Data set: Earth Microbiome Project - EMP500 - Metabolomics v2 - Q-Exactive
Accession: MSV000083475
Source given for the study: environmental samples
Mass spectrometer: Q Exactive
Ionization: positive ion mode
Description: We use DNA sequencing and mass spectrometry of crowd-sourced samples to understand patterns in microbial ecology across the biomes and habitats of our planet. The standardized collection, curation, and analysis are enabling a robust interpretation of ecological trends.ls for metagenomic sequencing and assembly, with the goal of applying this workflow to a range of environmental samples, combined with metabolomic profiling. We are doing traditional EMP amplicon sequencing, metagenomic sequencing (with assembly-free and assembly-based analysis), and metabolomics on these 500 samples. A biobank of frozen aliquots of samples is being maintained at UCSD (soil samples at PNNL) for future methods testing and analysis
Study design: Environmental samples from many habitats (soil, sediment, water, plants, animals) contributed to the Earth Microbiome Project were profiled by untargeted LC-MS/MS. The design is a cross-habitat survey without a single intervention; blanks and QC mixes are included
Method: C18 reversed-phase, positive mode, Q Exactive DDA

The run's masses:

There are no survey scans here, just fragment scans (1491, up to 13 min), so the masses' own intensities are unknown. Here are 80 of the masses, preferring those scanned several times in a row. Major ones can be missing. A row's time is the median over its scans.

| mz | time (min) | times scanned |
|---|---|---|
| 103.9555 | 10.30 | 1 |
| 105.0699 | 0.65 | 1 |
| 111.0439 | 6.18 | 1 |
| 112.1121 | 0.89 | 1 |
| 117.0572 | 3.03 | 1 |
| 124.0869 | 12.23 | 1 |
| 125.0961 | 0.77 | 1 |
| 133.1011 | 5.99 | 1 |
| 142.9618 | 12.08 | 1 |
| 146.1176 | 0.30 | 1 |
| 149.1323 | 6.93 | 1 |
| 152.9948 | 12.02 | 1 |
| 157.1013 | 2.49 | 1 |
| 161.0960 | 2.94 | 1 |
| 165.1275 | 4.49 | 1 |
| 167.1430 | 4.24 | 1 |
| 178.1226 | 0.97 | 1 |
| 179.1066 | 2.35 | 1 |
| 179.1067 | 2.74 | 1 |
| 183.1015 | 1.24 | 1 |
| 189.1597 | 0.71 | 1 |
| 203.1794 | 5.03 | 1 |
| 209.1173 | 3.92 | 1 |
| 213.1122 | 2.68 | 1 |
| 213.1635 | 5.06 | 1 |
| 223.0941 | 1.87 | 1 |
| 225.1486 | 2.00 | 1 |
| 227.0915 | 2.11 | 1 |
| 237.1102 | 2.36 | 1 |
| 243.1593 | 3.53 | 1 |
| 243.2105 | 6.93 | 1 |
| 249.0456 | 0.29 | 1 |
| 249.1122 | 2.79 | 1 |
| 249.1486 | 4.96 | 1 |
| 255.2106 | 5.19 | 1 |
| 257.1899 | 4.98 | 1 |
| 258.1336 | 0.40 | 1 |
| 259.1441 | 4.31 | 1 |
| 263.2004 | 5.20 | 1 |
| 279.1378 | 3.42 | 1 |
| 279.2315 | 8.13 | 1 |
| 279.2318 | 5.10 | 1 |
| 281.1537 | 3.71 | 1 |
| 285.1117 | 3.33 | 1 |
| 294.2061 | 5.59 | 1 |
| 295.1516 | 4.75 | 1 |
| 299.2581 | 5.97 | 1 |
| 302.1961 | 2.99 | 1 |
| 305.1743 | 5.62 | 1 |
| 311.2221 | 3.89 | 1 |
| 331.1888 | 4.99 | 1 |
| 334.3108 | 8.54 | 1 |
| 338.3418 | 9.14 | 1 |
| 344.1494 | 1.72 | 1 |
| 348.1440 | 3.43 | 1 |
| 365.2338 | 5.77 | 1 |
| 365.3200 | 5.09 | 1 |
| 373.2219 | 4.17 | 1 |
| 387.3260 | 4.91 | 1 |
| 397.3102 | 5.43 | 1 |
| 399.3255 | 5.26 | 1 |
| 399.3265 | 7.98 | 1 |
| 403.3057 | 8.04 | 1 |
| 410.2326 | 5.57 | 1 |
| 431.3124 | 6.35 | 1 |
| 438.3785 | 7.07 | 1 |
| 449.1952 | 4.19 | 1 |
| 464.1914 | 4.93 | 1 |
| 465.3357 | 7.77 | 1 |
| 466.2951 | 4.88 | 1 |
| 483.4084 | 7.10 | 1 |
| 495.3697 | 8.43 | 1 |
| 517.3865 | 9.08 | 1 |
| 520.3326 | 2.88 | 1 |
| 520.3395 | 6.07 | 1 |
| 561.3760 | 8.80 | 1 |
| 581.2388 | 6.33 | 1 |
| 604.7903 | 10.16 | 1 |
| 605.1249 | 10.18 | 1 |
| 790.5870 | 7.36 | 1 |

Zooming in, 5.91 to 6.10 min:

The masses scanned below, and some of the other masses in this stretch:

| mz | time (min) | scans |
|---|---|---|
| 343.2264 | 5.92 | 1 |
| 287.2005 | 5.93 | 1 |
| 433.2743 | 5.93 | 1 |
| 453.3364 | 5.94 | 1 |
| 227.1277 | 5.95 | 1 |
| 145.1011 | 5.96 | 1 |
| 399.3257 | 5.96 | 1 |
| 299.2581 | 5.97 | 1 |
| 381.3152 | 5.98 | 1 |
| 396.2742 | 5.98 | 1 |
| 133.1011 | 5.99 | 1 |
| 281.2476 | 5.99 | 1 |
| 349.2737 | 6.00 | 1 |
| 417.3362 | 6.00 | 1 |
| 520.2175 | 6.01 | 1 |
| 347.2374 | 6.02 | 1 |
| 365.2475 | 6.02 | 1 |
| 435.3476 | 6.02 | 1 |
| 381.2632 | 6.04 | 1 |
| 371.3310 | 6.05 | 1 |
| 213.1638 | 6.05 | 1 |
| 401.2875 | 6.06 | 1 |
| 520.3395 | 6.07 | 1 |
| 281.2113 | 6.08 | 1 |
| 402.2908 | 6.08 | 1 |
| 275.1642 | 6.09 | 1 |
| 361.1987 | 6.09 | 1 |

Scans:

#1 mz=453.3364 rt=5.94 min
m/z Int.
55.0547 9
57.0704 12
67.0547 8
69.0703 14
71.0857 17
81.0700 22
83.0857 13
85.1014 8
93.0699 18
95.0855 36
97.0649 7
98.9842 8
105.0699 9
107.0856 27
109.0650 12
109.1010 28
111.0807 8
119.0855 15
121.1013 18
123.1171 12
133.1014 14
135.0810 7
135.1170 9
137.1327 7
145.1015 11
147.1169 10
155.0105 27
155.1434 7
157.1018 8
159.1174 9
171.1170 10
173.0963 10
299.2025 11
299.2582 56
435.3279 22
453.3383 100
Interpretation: Ion formula C30H45O3+; adduct and structure open. Confidence 0.93.
Peak formulas, by exact mass:
  55.0547: C4H7+
  57.0704: C4H9+
  67.0547: C5H7+
  69.0703: C5H9+
  71.0857: C5H11+
  81.0700: C6H9+
  83.0857: C6H11+
  85.1014: C6H13+
  93.0699: C7H9+
  95.0855: C7H11+
  97.0649: C6H9O+
  105.0699: C8H9+
  107.0856: C8H11+
  109.0650: C7H9O+
  109.1010: C8H13+
  111.0807: C7H11O+
  119.0855: C9H11+
  123.1171: C9H15+
  133.1014: C10H13+
  135.0810: C9H11O+
  135.1170: C10H15+
  137.1327: C10H17+
  145.1015: C11H13+
  147.1169: C11H15+
  155.1434: C10H19O+
  157.1018: C12H13+
  159.1174: C12H15+
  171.1170: C13H15+
  173.0963: C12H13O+
  299.2582: C18H35O3+ (C12H10 lost)
  453.3383: C30H45O3+ precursor

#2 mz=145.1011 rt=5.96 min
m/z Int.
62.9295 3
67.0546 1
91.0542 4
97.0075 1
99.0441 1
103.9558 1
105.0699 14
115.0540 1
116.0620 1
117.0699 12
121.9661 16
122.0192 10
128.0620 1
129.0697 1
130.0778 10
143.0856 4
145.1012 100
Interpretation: Ion formula C11H13+; adduct and structure open. May be an in-source fragment. Confidence 1.00.
Peak formulas, by exact mass:
  67.0546: C5H7+ (C6H6 lost)
  91.0542: C7H7+ (C4H6 lost)
  105.0699: C8H9+ (C3H4 lost)
  115.0540: C9H7+ (C2H6 lost)
  117.0699: C9H9+ (C2H4 lost)
  129.0697: C10H9+ (CH4 lost)
  130.0778: C10H10+•
  145.1012: C11H13+ precursor

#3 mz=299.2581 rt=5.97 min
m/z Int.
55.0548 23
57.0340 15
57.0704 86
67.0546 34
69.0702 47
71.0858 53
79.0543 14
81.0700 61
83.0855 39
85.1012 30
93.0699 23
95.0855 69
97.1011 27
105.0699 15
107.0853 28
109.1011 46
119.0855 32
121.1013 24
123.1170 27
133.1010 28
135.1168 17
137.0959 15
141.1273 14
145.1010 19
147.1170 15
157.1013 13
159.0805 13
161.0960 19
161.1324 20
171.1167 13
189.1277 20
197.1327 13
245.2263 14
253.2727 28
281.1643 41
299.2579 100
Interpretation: Ion formula C18H35O3+; adduct and structure open. Confidence 1.00. Class: Fatty Acyls.
Peak formulas, by exact mass:
  55.0548: C4H7+
  57.0340: C3H5O+
  57.0704: C4H9+
  67.0546: C5H7+
  69.0702: C5H9+
  71.0858: C5H11+
  79.0543: C6H7+
  81.0700: C6H9+
  83.0855: C6H11+
  85.1012: C6H13+
  93.0699: C7H9+
  95.0855: C7H11+
  97.1011: C7H13+
  105.0699: C8H9+
  107.0853: C8H11+
  109.1011: C8H13+ (C10H22O3 lost)
  119.0855: C9H11+
  123.1170: C9H15+ (C9H20O3 lost)
  133.1010: C10H13+
  135.1168: C10H15+
  137.0959: C9H13O+
  141.1273: C9H17O+ (C9H18O2 lost)
  145.1010: C11H13+
  147.1170: C11H15+
  161.1324: C12H17+
  245.2263: C18H29+ (3 H2O lost)
  299.2579: C18H35O3+ precursor

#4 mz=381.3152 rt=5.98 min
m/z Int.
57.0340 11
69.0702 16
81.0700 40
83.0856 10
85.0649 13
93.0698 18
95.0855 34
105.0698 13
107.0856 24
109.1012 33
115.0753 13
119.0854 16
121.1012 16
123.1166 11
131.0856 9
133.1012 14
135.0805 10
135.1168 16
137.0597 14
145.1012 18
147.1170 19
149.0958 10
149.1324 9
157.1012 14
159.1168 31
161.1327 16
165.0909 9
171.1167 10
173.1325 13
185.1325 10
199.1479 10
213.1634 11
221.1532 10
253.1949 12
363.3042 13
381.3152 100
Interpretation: Ion formula C27H41O+; adduct and structure open. Confidence 1.00. Class: Steroids and steroid derivatives. May be an in-source fragment.
Peak formulas, by exact mass:
  57.0340: C3H5O+
  69.0702: C5H9+
  81.0700: C6H9+
  83.0856: C6H11+
  85.0649: C5H9O+
  93.0698: C7H9+
  95.0855: C7H11+
  105.0698: C8H9+
  107.0856: C8H11+
  109.1012: C8H13+
  119.0854: C9H11+
  123.1166: C9H15+
  131.0856: C10H11+
  133.1012: C10H13+
  135.0805: C9H11O+
  135.1168: C10H15+
  145.1012: C11H13+
  147.1170: C11H15+
  149.0958: C10H13O+
  149.1324: C11H17+
  157.1012: C12H13+
  159.1168: C12H15+
  161.1327: C12H17+
  171.1167: C13H15+
  173.1325: C13H17+
  185.1325: C14H17+ (C13H24O lost)
  199.1479: C15H19+ (C12H22O lost)
  213.1634: C16H21+ (C11H20O lost)
  253.1949: C19H25+ (C8H16O lost)
  363.3042: C27H39+ (H2O lost)
  381.3152: C27H41O+ precursor

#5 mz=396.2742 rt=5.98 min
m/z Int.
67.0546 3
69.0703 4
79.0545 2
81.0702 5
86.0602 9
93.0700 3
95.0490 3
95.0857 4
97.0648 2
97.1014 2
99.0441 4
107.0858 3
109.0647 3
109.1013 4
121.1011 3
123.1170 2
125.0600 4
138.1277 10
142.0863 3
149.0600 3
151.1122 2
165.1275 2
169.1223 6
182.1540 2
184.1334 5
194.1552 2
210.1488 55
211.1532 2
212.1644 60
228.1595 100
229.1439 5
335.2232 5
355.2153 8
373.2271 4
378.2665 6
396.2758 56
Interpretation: Ion formula C22H38NO5+; adduct and structure open. Confidence 0.98.
Peak formulas, by exact mass:
  81.0702: C6H9+
  86.0602: C4H8NO+
  125.0600: C7H9O2+
  138.1277: C9H16N+
  169.1223: C10H17O2+
  184.1334: C10H18NO2+
  210.1488: C12H20NO2+ (C10H18O3 lost)
  212.1644: C12H22NO2+ (C10H16O3 lost)
  228.1595: C12H22NO3+ (C10H16O2 lost)
  229.1439: C12H21O4+ (C10H17NO lost)
  396.2758: C22H38NO5+ precursor

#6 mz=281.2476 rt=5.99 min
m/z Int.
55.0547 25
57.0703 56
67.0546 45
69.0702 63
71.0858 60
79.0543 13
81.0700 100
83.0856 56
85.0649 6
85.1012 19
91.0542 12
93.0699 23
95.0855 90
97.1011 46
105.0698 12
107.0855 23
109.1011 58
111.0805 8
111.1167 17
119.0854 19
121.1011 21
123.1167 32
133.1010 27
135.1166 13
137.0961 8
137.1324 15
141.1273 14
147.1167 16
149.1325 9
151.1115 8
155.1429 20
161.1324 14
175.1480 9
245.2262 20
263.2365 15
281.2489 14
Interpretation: Ion formula C18H33O2+; adduct and structure open. Confidence 1.00. Class: Fatty Acyls.
Peak formulas, by exact mass:
  55.0547: C4H7+
  57.0703: C4H9+
  67.0546: C5H7+
  69.0702: C5H9+
  71.0858: C5H11+
  79.0543: C6H7+
  81.0700: C6H9+
  83.0856: C6H11+ (C12H22O2 lost)
  85.0649: C5H9O+ (C13H24O lost)
  85.1012: C6H13+ (C12H20O2 lost)
  91.0542: C7H7+
  93.0699: C7H9+ (C11H24O2 lost)
  95.0855: C7H11+ (C11H22O2 lost)
  97.1011: C7H13+ (C11H20O2 lost)
  105.0698: C8H9+
  107.0855: C8H11+ (C10H22O2 lost)
  109.1011: C8H13+ (C10H20O2 lost)
  111.0805: C7H11O+ (C11H22O lost)
  111.1167: C8H15+ (C10H18O2 lost)
  119.0854: C9H11+
  123.1167: C9H15+ (C9H18O2 lost)
  133.1010: C10H13+
  135.1166: C10H15+ (C8H18O2 lost)
  137.0961: C9H13O+ (C9H20O lost)
  137.1324: C10H17+ (C8H16O2 lost)
  141.1273: C9H17O+ (C9H16O lost)
  147.1167: C11H15+
  149.1325: C11H17+ (C7H16O2 lost)
  151.1115: C10H15O+ (C8H18O lost)
  155.1429: C10H19O+ (C8H14O lost)
  245.2262: C18H29+ (2 H2O lost)
  263.2365: C18H31O+ (H2O lost)
  281.2489: C18H33O2+ precursor

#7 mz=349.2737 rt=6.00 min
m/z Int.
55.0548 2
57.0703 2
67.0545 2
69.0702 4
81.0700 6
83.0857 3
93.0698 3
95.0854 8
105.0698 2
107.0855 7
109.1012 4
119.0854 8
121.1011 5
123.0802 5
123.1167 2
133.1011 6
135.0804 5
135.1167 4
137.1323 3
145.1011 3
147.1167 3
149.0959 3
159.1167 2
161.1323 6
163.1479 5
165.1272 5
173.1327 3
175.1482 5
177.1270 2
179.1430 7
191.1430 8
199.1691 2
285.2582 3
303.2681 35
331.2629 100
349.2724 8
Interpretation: Ion formula C22H37O3+; adduct and structure open. Confidence 1.00.
Peak formulas, by exact mass:
  69.0702: C5H9+
  81.0700: C6H9+
  95.0854: C7H11+
  107.0855: C8H11+
  109.1012: C8H13+
  119.0854: C9H11+
  123.0802: C8H11O+
  133.1011: C10H13+
  135.0804: C9H11O+
  135.1167: C10H15+
  161.1323: C12H17+ (C10H20O3 lost)
  163.1479: C12H19+ (C10H18O3 lost)
  165.1272: C11H17O+ (C11H20O2 lost)
  175.1482: C13H19+ (C9H18O3 lost)
  179.1430: C12H19O+ (C10H18O2 lost)
  191.1430: C13H19O+ (C9H18O2 lost)
  303.2681: C21H35O+ (CH2O2 lost)
  331.2629: C22H35O2+ (H2O lost)
  349.2724: C22H37O3+ precursor
Candidates for C22H36O3 [M+H]+, with the chance of each:
  CC=Cc1oc(CCCCCCCCCCCCC(=O)O)c(C)c1C (in silico): 0.06
  CCCC=Cc1oc(CCCCCCCCCCC(=O)O)c(C)c1C: 0.06
  something else: 0.88

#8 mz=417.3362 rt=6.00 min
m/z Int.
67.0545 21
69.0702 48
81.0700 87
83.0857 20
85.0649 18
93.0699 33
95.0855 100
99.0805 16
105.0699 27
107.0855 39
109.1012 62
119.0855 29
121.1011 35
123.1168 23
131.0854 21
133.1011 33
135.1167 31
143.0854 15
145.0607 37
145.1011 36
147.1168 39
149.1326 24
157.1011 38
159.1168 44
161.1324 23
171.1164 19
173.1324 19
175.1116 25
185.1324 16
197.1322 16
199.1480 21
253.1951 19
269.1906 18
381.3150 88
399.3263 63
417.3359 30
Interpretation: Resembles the [M+H-H2O]+ spectrum of cholestan-6-oxo-3,5-diol (LMST01010126) (CC(C)CCCC(C)C1CCC2C3CC(=O)C4(O)CC(O)CCC4(C)C3CCC12C, m/z 401.3414); the precursor differs by +O. That gives C27H45O3+. Reads as an extra oxygen (hydroxylated or oxidized form). The scaffold is a hypothesis.
Peak formulas, by exact mass:
  67.0545: C5H7+
  69.0702: C5H9+
  81.0700: C6H9+
  83.0857: C6H11+
  85.0649: C5H9O+
  93.0699: C7H9+
  95.0855: C7H11+
  99.0805: C6H11O+
  105.0699: C8H9+
  107.0855: C8H11+
  109.1012: C8H13+
  119.0855: C9H11+
  123.1168: C9H15+
  131.0854: C10H11+
  133.1011: C10H13+
  135.1167: C10H15+
  143.0854: C11H11+
  145.1011: C11H13+
  147.1168: C11H15+
  149.1326: C11H17+
  157.1011: C12H13+
  159.1168: C12H15+
  161.1324: C12H17+
  171.1164: C13H15+
  173.1324: C13H17+
  175.1116: C12H15O+
  185.1324: C14H17+
  199.1480: C15H19+
  381.3150: C27H41O+ (2 H2O lost)
  399.3263: C27H43O2+ (H2O lost)
  417.3359: C27H45O3+ precursor

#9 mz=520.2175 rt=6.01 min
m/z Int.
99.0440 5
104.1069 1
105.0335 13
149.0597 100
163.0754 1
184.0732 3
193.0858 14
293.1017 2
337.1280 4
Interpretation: Ion C26H34NO10+, likely [M+NH4]+ of C26H30O10; structure open. Confidence 0.97. Class: Benzene and substituted derivatives.
Peak formulas, by exact mass:
  99.0440: C5H7O2+
  105.0335: C7H5O+
  149.0597: C9H9O2+
  193.0858: C11H13O3+
  337.1280: C17H21O7+ (C9H13NO3 lost)
Candidates for C26H30O10 [M+NH4]+, with the chance of each:
  O=C(CCC(=O)OCCOCCOC(=O)c1ccccc1)OCCOCCOC(=O)c1ccccc1 (in silico): 0.23
  something else: 0.77

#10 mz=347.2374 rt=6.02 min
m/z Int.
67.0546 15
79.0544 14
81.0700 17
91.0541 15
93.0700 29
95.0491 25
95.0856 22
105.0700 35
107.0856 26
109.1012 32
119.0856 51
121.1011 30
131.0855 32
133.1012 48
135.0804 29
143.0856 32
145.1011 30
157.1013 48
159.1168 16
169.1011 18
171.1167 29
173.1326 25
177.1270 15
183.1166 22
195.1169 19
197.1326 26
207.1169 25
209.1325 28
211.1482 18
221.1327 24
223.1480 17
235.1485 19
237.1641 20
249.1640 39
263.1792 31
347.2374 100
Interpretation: Tentative composition C25H31O+. Confidence 0.59.
Peak formulas, by exact mass:
  67.0546: C5H7+
  79.0544: C6H7+
  81.0700: C6H9+
  91.0541: C7H7+
  93.0700: C7H9+
  95.0491: C6H7O+
  95.0856: C7H11+
  105.0700: C8H9+
  107.0856: C8H11+
  109.1012: C8H13+
  119.0856: C9H11+
  131.0855: C10H11+
  133.1012: C10H13+
  135.0804: C9H11O+
  143.0856: C11H11+
  145.1011: C11H13+
  157.1013: C12H13+ (C13H18O lost)
  159.1168: C12H15+ (C13H16O lost)
  169.1011: C13H13+ (C12H18O lost)
  171.1167: C13H15+ (C12H16O lost)
  173.1326: C13H17+ (C12H14O lost)
  177.1270: C12H17O+ (C13H14 lost)
  183.1166: C14H15+ (C11H16O lost)
  195.1169: C15H15+ (C10H16O lost)
  197.1326: C15H17+ (C10H14O lost)
  207.1169: C16H15+ (C9H16O lost)
  209.1325: C16H17+ (C9H14O lost)
  211.1482: C16H19+ (C9H12O lost)
  221.1327: C17H17+ (C8H14O lost)
  223.1480: C17H19+ (C8H12O lost)
  235.1485: C18H19+ (C7H12O lost)
  237.1641: C18H21+ (C7H10O lost)
  249.1640: C19H21+ (C6H10O lost)
  263.1792: C20H23+ (C5H8O lost)
  347.2374: C25H31O+ precursor

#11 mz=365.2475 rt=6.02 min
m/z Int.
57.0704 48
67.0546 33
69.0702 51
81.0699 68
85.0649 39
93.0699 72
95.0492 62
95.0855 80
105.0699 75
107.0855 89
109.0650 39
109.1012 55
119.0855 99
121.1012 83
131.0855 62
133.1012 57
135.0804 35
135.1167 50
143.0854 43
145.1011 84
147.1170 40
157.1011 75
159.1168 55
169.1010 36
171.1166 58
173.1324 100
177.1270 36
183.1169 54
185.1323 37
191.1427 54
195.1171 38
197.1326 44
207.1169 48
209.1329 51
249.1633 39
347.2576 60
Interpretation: Ion formula C25H33O2+; adduct and structure open. Confidence 1.00.
Peak formulas, by exact mass:
  57.0704: C4H9+
  67.0546: C5H7+
  69.0702: C5H9+
  81.0699: C6H9+
  85.0649: C5H9O+
  93.0699: C7H9+
  95.0492: C6H7O+
  95.0855: C7H11+
  105.0699: C8H9+
  107.0855: C8H11+
  109.0650: C7H9O+
  109.1012: C8H13+
  119.0855: C9H11+
  131.0855: C10H11+
  133.1012: C10H13+
  135.0804: C9H11O+
  135.1167: C10H15+
  143.0854: C11H11+
  145.1011: C11H13+
  147.1170: C11H15+
  157.1011: C12H13+
  159.1168: C12H15+
  169.1010: C13H13+ (C12H20O2 lost)
  171.1166: C13H15+ (C12H18O2 lost)
  173.1324: C13H17+ (C12H16O2 lost)
  177.1270: C12H17O+ (C13H16O lost)
  183.1169: C14H15+ (C11H18O2 lost)
  185.1323: C14H17+ (C11H16O2 lost)
  191.1427: C13H19O+ (C12H14O lost)
  195.1171: C15H15+ (C10H18O2 lost)
  197.1326: C15H17+ (C10H16O2 lost)
  207.1169: C16H15+ (C9H18O2 lost)
  209.1329: C16H17+ (C9H16O2 lost)
  249.1633: C19H21+ (C6H12O2 lost)

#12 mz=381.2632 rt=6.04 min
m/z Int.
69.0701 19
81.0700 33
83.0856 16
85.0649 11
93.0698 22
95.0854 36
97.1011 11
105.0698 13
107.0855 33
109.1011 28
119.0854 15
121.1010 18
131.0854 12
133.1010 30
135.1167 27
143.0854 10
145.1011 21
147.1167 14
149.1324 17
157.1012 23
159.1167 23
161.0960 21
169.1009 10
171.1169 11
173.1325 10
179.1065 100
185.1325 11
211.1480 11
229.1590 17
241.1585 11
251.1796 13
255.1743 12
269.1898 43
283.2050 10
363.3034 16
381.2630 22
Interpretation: Ion formula C22H37O5+; adduct and structure open. A better scan would help confirm this. Confidence 0.96.
Peak formulas, by exact mass:
  69.0701: C5H9+
  81.0700: C6H9+
  83.0856: C6H11+
  85.0649: C5H9O+
  93.0698: C7H9+
  95.0854: C7H11+
  97.1011: C7H13+
  105.0698: C8H9+
  107.0855: C8H11+
  109.1011: C8H13+
  119.0854: C9H11+
  131.0854: C10H11+
  133.1010: C10H13+
  135.1167: C10H15+
  143.0854: C11H11+
  145.1011: C11H13+
  147.1167: C11H15+
  149.1324: C11H17+
  157.1012: C12H13+
  159.1167: C12H15+
  161.0960: C11H13O+
  169.1009: C13H13+
  171.1169: C13H15+
  173.1325: C13H17+
  179.1065: C11H15O2+
  185.1325: C14H17+
  251.1796: C19H23+
  269.1898: C19H25O+
  283.2050: C20H27O+
  381.2630: C22H37O5+ precursor

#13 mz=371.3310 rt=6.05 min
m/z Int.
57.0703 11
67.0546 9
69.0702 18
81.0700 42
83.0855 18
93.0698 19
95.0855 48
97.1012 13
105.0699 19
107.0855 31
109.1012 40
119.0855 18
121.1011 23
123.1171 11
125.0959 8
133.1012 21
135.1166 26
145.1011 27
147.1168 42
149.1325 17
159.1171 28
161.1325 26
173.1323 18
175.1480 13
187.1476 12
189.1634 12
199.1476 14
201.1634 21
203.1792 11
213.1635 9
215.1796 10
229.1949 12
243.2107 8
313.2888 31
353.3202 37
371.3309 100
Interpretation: Ion formula C26H43O+; adduct and structure open. Confidence 0.99.
Peak formulas, by exact mass:
  57.0703: C4H9+
  67.0546: C5H7+
  69.0702: C5H9+
  81.0700: C6H9+
  83.0855: C6H11+
  93.0698: C7H9+
  95.0855: C7H11+
  97.1012: C7H13+
  105.0699: C8H9+
  107.0855: C8H11+
  109.1012: C8H13+
  119.0855: C9H11+
  123.1171: C9H15+
  125.0959: C8H13O+
  133.1012: C10H13+
  135.1166: C10H15+
  145.1011: C11H13+
  147.1168: C11H15+
  149.1325: C11H17+
  159.1171: C12H15+
  161.1325: C12H17+
  173.1323: C13H17+ (C13H26O lost)
  175.1480: C13H19+ (C13H24O lost)
  187.1476: C14H19+ (C12H24O lost)
  189.1634: C14H21+ (C12H22O lost)
  199.1476: C15H19+ (C11H24O lost)
  201.1634: C15H21+ (C11H22O lost)
  203.1792: C15H23+ (C11H20O lost)
  213.1635: C16H21+ (C10H22O lost)
  215.1796: C16H23+ (C10H20O lost)
  229.1949: C17H25+ (C9H18O lost)
  243.2107: C18H27+ (C8H16O lost)
  313.2888: C23H37+ (C3H6O lost)
  353.3202: C26H41+ (H2O lost)
  371.3309: C26H43O+ precursor

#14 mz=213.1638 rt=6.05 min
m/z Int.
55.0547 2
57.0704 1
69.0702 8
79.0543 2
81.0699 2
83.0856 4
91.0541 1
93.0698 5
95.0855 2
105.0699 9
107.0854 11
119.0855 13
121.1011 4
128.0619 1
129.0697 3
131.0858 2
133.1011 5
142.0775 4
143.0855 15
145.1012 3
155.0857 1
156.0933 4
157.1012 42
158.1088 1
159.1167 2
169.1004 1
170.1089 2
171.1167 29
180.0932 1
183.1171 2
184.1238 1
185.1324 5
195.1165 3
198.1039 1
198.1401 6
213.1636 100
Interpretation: Ion formula C16H21+; adduct and structure open. Confidence 1.00.
Peak formulas, by exact mass:
  69.0702: C5H9+ (C11H12 lost)
  79.0543: C6H7+ (C10H14 lost)
  81.0699: C6H9+ (C10H12 lost)
  83.0856: C6H11+ (C10H10 lost)
  93.0698: C7H9+ (C9H12 lost)
  105.0699: C8H9+ (C8H12 lost)
  107.0854: C8H11+ (C8H10 lost)
  119.0855: C9H11+ (C7H10 lost)
  129.0697: C10H9+ (C6H12 lost)
  131.0858: C10H11+ (C6H10 lost)
  133.1011: C10H13+ (C6H8 lost)
  143.0855: C11H11+ (C5H10 lost)
  145.1012: C11H13+ (C5H8 lost)
  157.1012: C12H13+ (C4H8 lost)
  159.1167: C12H15+ (C4H6 lost)
  171.1167: C13H15+ (C3H6 lost)
  183.1171: C14H15+ (C2H6 lost)
  185.1324: C14H17+ (C2H4 lost)
  198.1401: C15H18+•
  213.1636: C16H21+ precursor

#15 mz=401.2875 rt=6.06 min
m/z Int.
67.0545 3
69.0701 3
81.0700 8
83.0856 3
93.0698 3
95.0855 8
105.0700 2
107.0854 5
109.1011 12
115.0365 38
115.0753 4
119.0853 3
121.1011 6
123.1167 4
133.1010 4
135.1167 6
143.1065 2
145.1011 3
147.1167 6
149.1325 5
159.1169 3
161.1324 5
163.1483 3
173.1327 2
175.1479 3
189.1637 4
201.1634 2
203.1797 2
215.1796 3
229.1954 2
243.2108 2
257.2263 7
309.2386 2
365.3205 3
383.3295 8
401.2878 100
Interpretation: Ion C20H42NaO6+, likely [M+Na]+ of C20H42O6; structure open. A better scan would help confirm this. Confidence 0.79.
Peak formulas, by exact mass:
  67.0545: C5H7+
  69.0701: C5H9+
  81.0700: C6H9+
  83.0856: C6H11+
  93.0698: C7H9+
  95.0855: C7H11+
  105.0700: C8H9+
  107.0854: C8H11+
  109.1011: C8H13+
  115.0365: C3H8NaO3+
  115.0753: C6H11O2+
  119.0853: C9H11+
  123.1167: C9H15+
  133.1010: C10H13+
  135.1167: C10H15+
  143.1065: C8H15O2+
  145.1011: C11H13+
  147.1167: C11H15+
  149.1325: C11H17+
  159.1169: C12H15+
  161.1324: C12H17+
  163.1483: C12H19+
  173.1327: C13H17+
  175.1479: C13H19+
  189.1637: C14H21+
  201.1634: C15H21+
  203.1797: C15H23+
  215.1796: C16H23+
  229.1954: C17H25+
  243.2108: C18H27+
  257.2263: C19H29+
  401.2878: C20H42NaO6+ precursor

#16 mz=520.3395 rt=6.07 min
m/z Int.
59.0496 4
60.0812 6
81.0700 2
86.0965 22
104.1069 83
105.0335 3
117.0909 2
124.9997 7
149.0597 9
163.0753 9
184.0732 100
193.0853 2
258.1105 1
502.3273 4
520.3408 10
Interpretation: Lipid: LPC 18:2 (C26H50NO7P, [M+H]+). Double-bond position and branching are not determined.
Peak formulas, by exact mass:
  60.0812: C3H10N+
  86.0965: C5H12N+
  104.1069: C5H14NO+
  124.9997: C2H6O4P+
  149.0597: C9H9O2+
  163.0753: C10H11O2+
  184.0732: C5H15NO4P+
  520.3408: C26H51NO7P+ precursor

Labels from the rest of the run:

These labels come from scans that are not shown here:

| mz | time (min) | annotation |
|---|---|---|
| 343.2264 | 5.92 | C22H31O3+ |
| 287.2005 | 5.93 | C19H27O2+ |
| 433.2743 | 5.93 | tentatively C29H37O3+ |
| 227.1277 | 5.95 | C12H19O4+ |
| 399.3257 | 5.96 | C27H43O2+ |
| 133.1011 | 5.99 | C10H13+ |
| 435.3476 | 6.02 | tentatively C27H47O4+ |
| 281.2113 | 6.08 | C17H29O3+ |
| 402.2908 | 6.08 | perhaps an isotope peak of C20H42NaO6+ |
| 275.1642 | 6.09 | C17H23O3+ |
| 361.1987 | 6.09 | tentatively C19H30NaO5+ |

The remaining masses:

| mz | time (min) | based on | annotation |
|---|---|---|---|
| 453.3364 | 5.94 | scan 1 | C30H45O3+ |
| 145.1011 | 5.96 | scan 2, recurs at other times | C11H13+ (perhaps background, or a peak's tail) |
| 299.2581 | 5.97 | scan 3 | C18H35O3+ |
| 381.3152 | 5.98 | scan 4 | C27H41O+ |
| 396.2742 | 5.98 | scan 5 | C22H38NO5+ |
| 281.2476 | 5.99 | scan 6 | C18H33O2+ |
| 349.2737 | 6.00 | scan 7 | C22H37O3+ |
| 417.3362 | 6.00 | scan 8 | C27H45O3+ |
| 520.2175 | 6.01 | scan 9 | probably C26H30O10 [M+NH4]+ |
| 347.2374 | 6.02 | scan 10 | tentatively C25H31O+ |
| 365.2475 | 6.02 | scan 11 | C25H33O2+ |
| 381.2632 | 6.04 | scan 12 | probably C22H37O5+ |
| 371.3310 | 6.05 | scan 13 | C26H43O+ |
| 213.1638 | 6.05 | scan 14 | C16H21+ |
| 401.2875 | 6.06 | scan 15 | probably C20H42O6 [M+Na]+ |
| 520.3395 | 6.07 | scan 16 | LPC 18:2, C26H50NO7P [M+H]+ |